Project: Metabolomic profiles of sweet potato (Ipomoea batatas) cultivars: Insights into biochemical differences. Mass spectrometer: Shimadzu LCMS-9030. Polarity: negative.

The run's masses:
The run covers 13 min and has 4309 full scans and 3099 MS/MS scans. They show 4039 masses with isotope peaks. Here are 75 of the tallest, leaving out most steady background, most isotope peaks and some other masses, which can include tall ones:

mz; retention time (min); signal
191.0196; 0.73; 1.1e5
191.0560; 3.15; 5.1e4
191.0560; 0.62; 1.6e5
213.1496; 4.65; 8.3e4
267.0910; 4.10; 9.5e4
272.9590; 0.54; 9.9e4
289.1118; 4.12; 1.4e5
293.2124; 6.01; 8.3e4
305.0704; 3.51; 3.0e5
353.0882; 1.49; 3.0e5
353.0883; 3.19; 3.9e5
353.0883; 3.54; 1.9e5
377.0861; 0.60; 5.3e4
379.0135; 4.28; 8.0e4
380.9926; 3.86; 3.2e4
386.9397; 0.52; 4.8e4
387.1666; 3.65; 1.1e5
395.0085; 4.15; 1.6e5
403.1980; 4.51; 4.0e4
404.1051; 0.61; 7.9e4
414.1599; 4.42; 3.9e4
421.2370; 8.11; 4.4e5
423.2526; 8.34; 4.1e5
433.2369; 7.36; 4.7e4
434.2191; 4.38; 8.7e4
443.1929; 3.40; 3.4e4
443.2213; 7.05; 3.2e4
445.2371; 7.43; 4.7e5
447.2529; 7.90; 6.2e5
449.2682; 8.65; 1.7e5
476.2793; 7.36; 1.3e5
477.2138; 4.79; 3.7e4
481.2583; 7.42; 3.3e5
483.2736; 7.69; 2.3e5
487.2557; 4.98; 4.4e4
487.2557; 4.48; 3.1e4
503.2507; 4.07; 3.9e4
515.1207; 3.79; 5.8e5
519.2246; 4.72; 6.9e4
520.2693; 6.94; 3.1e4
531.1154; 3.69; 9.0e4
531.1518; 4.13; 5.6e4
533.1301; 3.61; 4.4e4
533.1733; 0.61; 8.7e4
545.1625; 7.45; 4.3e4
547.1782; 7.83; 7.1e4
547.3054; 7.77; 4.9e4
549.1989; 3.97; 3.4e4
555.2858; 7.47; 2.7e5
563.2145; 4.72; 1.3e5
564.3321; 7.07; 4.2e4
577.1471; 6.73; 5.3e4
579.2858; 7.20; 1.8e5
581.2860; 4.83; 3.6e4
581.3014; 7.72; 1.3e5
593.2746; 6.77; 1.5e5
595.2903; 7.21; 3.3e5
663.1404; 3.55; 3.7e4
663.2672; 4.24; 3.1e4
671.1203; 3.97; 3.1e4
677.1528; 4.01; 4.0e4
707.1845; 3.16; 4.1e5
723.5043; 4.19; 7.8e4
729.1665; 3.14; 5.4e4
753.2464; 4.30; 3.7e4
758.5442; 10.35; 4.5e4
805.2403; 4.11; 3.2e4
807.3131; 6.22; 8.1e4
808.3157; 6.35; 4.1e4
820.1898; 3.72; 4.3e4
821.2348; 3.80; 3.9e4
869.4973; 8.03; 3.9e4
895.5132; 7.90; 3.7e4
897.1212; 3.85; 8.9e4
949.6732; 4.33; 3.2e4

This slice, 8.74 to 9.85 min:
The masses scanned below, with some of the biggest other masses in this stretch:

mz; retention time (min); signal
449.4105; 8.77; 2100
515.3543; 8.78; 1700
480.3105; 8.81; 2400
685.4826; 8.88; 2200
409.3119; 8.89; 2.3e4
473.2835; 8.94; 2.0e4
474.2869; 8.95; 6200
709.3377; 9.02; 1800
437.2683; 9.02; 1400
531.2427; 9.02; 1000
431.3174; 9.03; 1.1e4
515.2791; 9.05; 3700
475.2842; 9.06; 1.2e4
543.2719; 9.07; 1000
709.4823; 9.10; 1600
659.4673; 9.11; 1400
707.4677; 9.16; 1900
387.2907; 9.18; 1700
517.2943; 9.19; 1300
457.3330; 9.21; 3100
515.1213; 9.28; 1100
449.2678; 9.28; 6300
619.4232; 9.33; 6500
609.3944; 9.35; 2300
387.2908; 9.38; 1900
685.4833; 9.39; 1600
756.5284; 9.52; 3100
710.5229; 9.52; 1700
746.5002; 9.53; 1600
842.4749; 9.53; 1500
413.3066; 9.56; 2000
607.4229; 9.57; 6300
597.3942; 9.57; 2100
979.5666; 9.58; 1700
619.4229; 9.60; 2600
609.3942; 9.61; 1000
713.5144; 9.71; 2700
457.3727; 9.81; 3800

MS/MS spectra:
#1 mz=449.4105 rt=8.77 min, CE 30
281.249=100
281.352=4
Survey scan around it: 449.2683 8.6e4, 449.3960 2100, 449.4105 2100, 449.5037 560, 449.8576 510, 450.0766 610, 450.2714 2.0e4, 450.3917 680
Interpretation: Tentative formulas, best first: C28H53N2O2-, score 0.25. The spectrum may be mixed.

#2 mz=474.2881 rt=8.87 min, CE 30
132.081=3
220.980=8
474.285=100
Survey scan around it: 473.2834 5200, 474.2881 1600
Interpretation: Best ion formula, uncertain: C28H42O4P-. The selected precursor is its M+1 isotope peak.

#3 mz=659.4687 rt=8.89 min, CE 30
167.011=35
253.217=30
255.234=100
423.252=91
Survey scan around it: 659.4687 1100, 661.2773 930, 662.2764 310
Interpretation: [M-H]- of C36H69O8P; a weak lead is CCCCCCC=CCCCCCCCC(=O)OC(COC(=O)CCCCCCCCCCCCCCC)COP(=O)(O)OC or something close to it. (p = 0.53). Likely class: Glycerophospholipids.
Peaks: 167.011 = C4H8O5P-; 253.217 = C16H29O2-; 255.234 = C16H31O2-; 423.252 = C20H40O7P-

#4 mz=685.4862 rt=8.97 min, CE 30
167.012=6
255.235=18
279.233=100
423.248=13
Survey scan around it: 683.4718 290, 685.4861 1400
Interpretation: CCCCCC=CCC=CCCCCCCCC(=O)OC(COC(=O)CCCCCCCCCCCCCCC)COP(=O)(O)OC or a close isomer (C38H71O8P, [M-H]-). (p = 0.96).
Ranked candidates for C38H71O8P [M-H]-: CCCCCC=CCC=CCCCCCCCC(=O)OC(COC(=O)CCCCCCCCCCCCCCC)COP(=O)(O)OC, p=0.16; CCCCCCCC=CCCCCCCCC(=O)OCC(COP(=O)(O)OC)OC(=O)CCCCCCCC=CCCCCCCC, p=0.05; CCCCCCC=CCC=CCCCCCCCC(=O)OC(COC(=O)CCCCCCCCCCCCCC)COP(=O)(O)OC, p=0.04; CCCCCC=CCC=CCCCCCCCC(=O)OCC(COP(=O)(O)OC)OC(=O)CCCCCCCCCCCCCCC (in silico), p=0.03; not listed, p=0.72
Peaks: 167.012 = C4H8O5P-; 279.233 = C18H31O2-

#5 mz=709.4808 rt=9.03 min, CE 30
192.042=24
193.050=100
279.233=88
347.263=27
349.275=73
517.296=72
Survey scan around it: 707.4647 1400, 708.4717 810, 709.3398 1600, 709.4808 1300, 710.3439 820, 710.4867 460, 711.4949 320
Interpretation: C40H70O8P-; most likely C40H71O8P as [M-H]-. No structure assigned. A better scan would help confirm this. (p = 0.82) The spectrum may be mixed.
Peaks: 192.042 = C10H8O4-•; 193.050 = C10H9O4-; 279.233 = C18H31O2-; 349.275 = C22H37O3-

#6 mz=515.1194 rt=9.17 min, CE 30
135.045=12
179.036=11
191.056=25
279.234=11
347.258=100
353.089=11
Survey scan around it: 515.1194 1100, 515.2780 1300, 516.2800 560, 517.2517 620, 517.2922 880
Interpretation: The ion is C25H23O12-. Some main peaks are unassigned, so the spectrum may be mixed. The spectrum may be mixed.

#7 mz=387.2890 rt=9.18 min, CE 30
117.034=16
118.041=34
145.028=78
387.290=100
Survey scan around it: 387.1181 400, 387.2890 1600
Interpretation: The ion is C25H39O3-. A better scan would help confirm this.

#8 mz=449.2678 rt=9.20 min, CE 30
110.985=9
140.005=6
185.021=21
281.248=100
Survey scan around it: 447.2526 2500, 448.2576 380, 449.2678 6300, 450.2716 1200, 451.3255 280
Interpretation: C22H42O7P-; most likely C22H43O7P as [M-H]-. No structure assigned. (p = 0.99).
Ranked candidates for C22H43O7P [M-H]-: CCCCCCCCC=CCCCCCCCC(=O)OCC(O)COP(=O)(O)OC, p=0.47; CCCCCCCCC=CCCCCCCCC(=O)OC(CO)COP(=O)(O)OC, p=0.17; (2-methoxy-3-phosphonooxypropyl) (Z)-octadec-9-enoate, CCCCCCCCC=CCCCCCCCC(=O)OCC(COP(=O)(O)O)OC, p=0.04; not listed, p=0.32
Peaks: 110.985 = CH4O4P-; 185.021 = C4H10O6P-; 281.248 = C18H33O2-

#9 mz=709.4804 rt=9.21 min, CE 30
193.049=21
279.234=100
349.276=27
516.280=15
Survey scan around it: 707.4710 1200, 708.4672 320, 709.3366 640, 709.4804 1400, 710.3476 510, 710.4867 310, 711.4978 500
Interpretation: Best ion formula, uncertain: C40H70O8P-. A better scan would help confirm this.

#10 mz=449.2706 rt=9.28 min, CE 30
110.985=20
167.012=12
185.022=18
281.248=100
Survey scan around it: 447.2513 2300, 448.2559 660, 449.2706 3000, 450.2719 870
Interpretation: C22H42O7P-; most likely C22H43O7P as [M-H]-. No structure assigned. (p = 0.99).
Ranked candidates for C22H43O7P [M-H]-: CCCCCCCCC=CCCCCCCCC(=O)OCC(O)COP(=O)(O)OC, p=0.47; CCCCCCCCC=CCCCCCCCC(=O)OC(CO)COP(=O)(O)OC, p=0.17; (2-methoxy-3-phosphonooxypropyl) (Z)-octadec-9-enoate, CCCCCCCCC=CCCCCCCCC(=O)OCC(COP(=O)(O)O)OC, p=0.04; not listed, p=0.32
Peaks: 110.985 = CH4O4P-; 167.012 = C4H8O5P-; 185.022 = C4H10O6P-; 281.248 = C18H33O2-

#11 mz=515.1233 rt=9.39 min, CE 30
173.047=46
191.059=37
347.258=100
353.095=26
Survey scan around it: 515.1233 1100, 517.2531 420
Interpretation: The ion is C25H23O12-. A better scan would help confirm this. Some main peaks are unassigned, so the spectrum may be mixed.

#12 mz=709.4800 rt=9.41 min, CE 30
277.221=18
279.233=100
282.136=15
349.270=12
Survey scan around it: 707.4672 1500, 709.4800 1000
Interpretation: C40H70O8P-; most likely C40H71O8P as [M-H]-. No structure assigned. (p = 0.79). Likely class: Glycerophospholipids. A better scan would help confirm this.
Ranked candidates for C40H71O8P [M-H]-: CCCCCC=CCC=CCCCCCCCC(=O)OCC(COP(=O)(O)OC)OC(=O)CCCCCCCC=CCC=CCCCCC, p=0.20; CCCCC=CCC=CCCCCCCCC(=O)OCC(COP(=O)(O)OCC)OC(=O)CCCCCCCC=CCC=CCCCCC, p=0.08; CCC=CCC=CCC=CCCCCCCCC(=O)OC(COC(=O)CCCCCCCC=CCCCCCCCC)COP(=O)(O)OC, p=0.03; not listed, p=0.69
Peaks: 279.233 = C18H31O2-

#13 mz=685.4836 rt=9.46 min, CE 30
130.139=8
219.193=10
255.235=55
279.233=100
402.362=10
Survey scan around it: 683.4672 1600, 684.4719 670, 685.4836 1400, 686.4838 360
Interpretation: [M-H]- of C38H71O8P; probably CCCCCC=CCC=CCCCCCCCC(=O)OC(COC(=O)CCCCCCCCCCCCCCC)COP(=O)(O)OC or a near isomer. A better scan would help confirm this. (p = 0.90).
Ranked candidates for C38H71O8P [M-H]-: CCCCCC=CCC=CCCCCCCCC(=O)OC(COC(=O)CCCCCCCCCCCCCCC)COP(=O)(O)OC, p=0.14; CCCCCCCC=CCCCCCCCC(=O)OCC(COP(=O)(O)OC)OC(=O)CCCCCCCC=CCCCCCCC, p=0.05; CCCCCCC=CCC=CCCCCCCCC(=O)OC(COC(=O)CCCCCCCCCCCCCC)COP(=O)(O)OC, p=0.04; not listed, p=0.77
Peaks: 279.233 = C18H31O2-

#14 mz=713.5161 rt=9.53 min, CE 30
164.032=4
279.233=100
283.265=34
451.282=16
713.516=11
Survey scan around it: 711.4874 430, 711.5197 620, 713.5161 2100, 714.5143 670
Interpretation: [M-H]- of C40H75O8P; probably CCCCCC=CCC=CCCCCCCCC(=O)OC(COC(=O)CCCCCCCCCCCCCCCCC)COP(=O)(O)OC or a near isomer. (p = 0.84). Likely class: Glycerophospholipids.
Ranked candidates for C40H75O8P [M-H]-: CCCCCC=CCC=CCCCCCCCC(=O)OC(COC(=O)CCCCCCCCCCCCCCCCC)COP(=O)(O)OC, p=0.38; CCCCC=CCC=CCCCCCCCC(=O)OC(COC(=O)CCCCCCCCCCCCCCCCCC)COP(=O)(O)OC, p=0.04; not listed, p=0.58
Peaks: 279.233 = C18H31O2-; 283.265 = C18H35O2-; 451.282 = C22H44O7P-; 713.516 = C40H74O8P- precursor

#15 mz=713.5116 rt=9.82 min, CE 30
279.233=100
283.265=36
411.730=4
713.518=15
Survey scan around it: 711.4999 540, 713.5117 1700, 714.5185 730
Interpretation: Lipid PA 37:2 (C40H75O8P, [M-H]-); chains and positions are not fixed. (p = 0.98).
Peaks: 279.233 = C18H31O2-; 283.265 = C18H35O2-; 713.518 = C40H74O8P- precursor

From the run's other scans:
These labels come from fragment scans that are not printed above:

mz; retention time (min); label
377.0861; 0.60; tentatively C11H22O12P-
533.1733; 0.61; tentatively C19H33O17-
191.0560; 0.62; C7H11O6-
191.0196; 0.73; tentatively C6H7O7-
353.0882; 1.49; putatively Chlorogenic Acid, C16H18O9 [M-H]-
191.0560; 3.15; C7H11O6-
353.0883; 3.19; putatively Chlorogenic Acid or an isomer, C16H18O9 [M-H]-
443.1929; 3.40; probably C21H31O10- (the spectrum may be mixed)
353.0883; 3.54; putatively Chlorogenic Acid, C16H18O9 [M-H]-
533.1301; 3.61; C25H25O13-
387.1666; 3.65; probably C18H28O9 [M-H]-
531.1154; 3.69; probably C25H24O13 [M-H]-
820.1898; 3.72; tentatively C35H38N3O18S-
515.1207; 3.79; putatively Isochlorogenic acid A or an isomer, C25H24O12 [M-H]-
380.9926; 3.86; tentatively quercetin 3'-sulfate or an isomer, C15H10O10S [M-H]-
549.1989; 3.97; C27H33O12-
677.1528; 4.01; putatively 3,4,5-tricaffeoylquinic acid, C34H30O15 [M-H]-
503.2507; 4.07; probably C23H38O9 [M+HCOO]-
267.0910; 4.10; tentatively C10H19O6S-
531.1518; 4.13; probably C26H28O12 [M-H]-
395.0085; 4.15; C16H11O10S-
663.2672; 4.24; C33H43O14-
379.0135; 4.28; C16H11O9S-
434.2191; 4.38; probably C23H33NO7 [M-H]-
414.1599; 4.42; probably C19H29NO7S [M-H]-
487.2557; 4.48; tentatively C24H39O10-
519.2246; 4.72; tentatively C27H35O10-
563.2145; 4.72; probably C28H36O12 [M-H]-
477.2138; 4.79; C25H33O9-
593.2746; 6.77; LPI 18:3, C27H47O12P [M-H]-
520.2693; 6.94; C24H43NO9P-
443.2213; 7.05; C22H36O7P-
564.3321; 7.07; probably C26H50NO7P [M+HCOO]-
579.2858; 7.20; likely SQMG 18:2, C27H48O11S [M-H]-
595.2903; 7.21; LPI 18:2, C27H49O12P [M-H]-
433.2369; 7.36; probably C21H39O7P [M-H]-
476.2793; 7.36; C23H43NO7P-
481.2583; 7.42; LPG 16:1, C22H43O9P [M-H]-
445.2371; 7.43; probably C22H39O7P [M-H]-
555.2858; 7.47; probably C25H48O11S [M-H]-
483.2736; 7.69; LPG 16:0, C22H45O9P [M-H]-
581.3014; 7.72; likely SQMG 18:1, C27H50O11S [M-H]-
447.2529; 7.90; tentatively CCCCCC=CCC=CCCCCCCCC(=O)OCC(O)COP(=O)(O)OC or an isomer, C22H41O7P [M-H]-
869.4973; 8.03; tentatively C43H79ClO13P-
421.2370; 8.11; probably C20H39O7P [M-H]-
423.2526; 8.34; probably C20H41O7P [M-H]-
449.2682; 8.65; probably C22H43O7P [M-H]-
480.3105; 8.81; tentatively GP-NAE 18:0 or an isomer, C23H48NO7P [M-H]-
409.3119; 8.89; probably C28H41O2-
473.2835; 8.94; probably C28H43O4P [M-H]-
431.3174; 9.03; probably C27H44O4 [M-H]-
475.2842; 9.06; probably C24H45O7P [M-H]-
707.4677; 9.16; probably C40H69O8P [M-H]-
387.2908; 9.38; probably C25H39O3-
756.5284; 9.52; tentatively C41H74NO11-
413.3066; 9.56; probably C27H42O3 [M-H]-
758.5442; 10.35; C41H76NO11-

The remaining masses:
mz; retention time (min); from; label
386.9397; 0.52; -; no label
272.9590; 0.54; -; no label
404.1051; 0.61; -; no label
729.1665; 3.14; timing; probably [2M+Na-2H]- of the molecule that gives 353.0883 (putatively Chlorogenic Acid or an isomer)
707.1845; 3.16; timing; probably [2M-H]- of the molecule that gives 353.0883 (putatively Chlorogenic Acid or an isomer)
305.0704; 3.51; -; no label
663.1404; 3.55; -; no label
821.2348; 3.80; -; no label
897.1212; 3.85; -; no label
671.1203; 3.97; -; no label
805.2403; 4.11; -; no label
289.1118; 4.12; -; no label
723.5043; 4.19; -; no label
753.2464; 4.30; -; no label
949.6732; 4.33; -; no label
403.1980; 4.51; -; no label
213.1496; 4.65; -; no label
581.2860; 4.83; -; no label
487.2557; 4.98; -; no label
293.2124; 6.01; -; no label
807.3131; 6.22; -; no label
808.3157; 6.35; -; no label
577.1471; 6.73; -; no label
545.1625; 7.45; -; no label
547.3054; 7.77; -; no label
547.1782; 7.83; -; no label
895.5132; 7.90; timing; probably [2M-H]- of the molecule that gives 447.2529 (tentatively CCCCCC=CCC=CCCCCCCCC(=O)OCC(O)COP(=O)(O)OC or an isomer)
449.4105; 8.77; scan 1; no label
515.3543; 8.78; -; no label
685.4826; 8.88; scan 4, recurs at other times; CCCCCC=CCC=CCCCCCCCC(=O)OC(COC(=O)CCCCCCCCCCCCCCC)COP(=O)(O)OC or an isomer, C38H71O8P [M-H]- (perhaps background, or a peak's tail)
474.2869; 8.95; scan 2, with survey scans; probably an isotope peak of 473.2835
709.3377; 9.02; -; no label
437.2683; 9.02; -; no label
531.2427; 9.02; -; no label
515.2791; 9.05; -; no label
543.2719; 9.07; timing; probably [M-H+HCOONa]- of the molecule that gives 475.2842 (C24H45O7P)
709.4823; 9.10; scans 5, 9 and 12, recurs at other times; probably C40H71O8P [M-H]- (the spectrum may be mixed) (perhaps background, or a peak's tail)
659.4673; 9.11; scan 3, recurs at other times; tentatively CCCCCCC=CCCCCCCCC(=O)OC(COC(=O)CCCCCCCCCCCCCCC)COP(=O)(O)OC or an isomer, C36H69O8P [M-H]- (perhaps background, or a peak's tail)
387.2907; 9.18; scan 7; probably C25H39O3-
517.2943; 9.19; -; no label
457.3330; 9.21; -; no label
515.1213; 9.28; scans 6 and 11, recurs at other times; probably C25H23O12- (the spectrum may be mixed) (perhaps background, or a peak's tail)
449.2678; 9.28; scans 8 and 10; probably C22H43O7P [M-H]-
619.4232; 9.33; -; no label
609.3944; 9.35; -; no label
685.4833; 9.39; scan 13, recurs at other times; likely CCCCCC=CCC=CCCCCCCCC(=O)OC(COC(=O)CCCCCCCCCCCCCCC)COP(=O)(O)OC or an isomer, C38H71O8P [M-H]- (perhaps background, or a peak's tail)
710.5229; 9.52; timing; probably [M-H]- of the molecule that gives 756.5284 (tentatively C40H73NO9)
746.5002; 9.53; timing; probably [M+Cl]- of the molecule that gives 756.5284 (tentatively C40H73NO9)
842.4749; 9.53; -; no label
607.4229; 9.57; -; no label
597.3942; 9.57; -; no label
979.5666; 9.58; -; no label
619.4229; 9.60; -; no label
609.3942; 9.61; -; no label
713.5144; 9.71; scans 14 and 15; likely CCCCCC=CCC=CCCCCCCCC(=O)OC(COC(=O)CCCCCCCCCCCCCCCCC)COP(=O)(O)OC or an isomer, C40H75O8P [M-H]-
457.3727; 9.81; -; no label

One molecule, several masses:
- At 3.19 min, 3 masses probably come from one molecule, putatively Chlorogenic Acid or an isomer (C16H18O9): 353.0883 [M-H]-, 707.1845 [2M-H]- and 729.1665 [2M+Na-2H]-.
- At 7.90 min, 2 masses probably come from one molecule, tentatively CCCCCC=CCC=CCCCCCCCC(=O)OCC(O)COP(=O)(O)OC or an isomer (C22H41O7P): 447.2529 [M-H]- and 895.5132 [2M-H]-.
- At 9.06 min, 2 masses probably come from one molecule, C24H45O7P: 475.2842 [M-H]- and 543.2719 [M-H+HCOONa]-.
- At 9.52 min, 3 masses probably come from one molecule, C40H73NO9: 756.5284 [M+HCOO]-, 710.5229 [M-H]- and 746.5002 [M+Cl]-.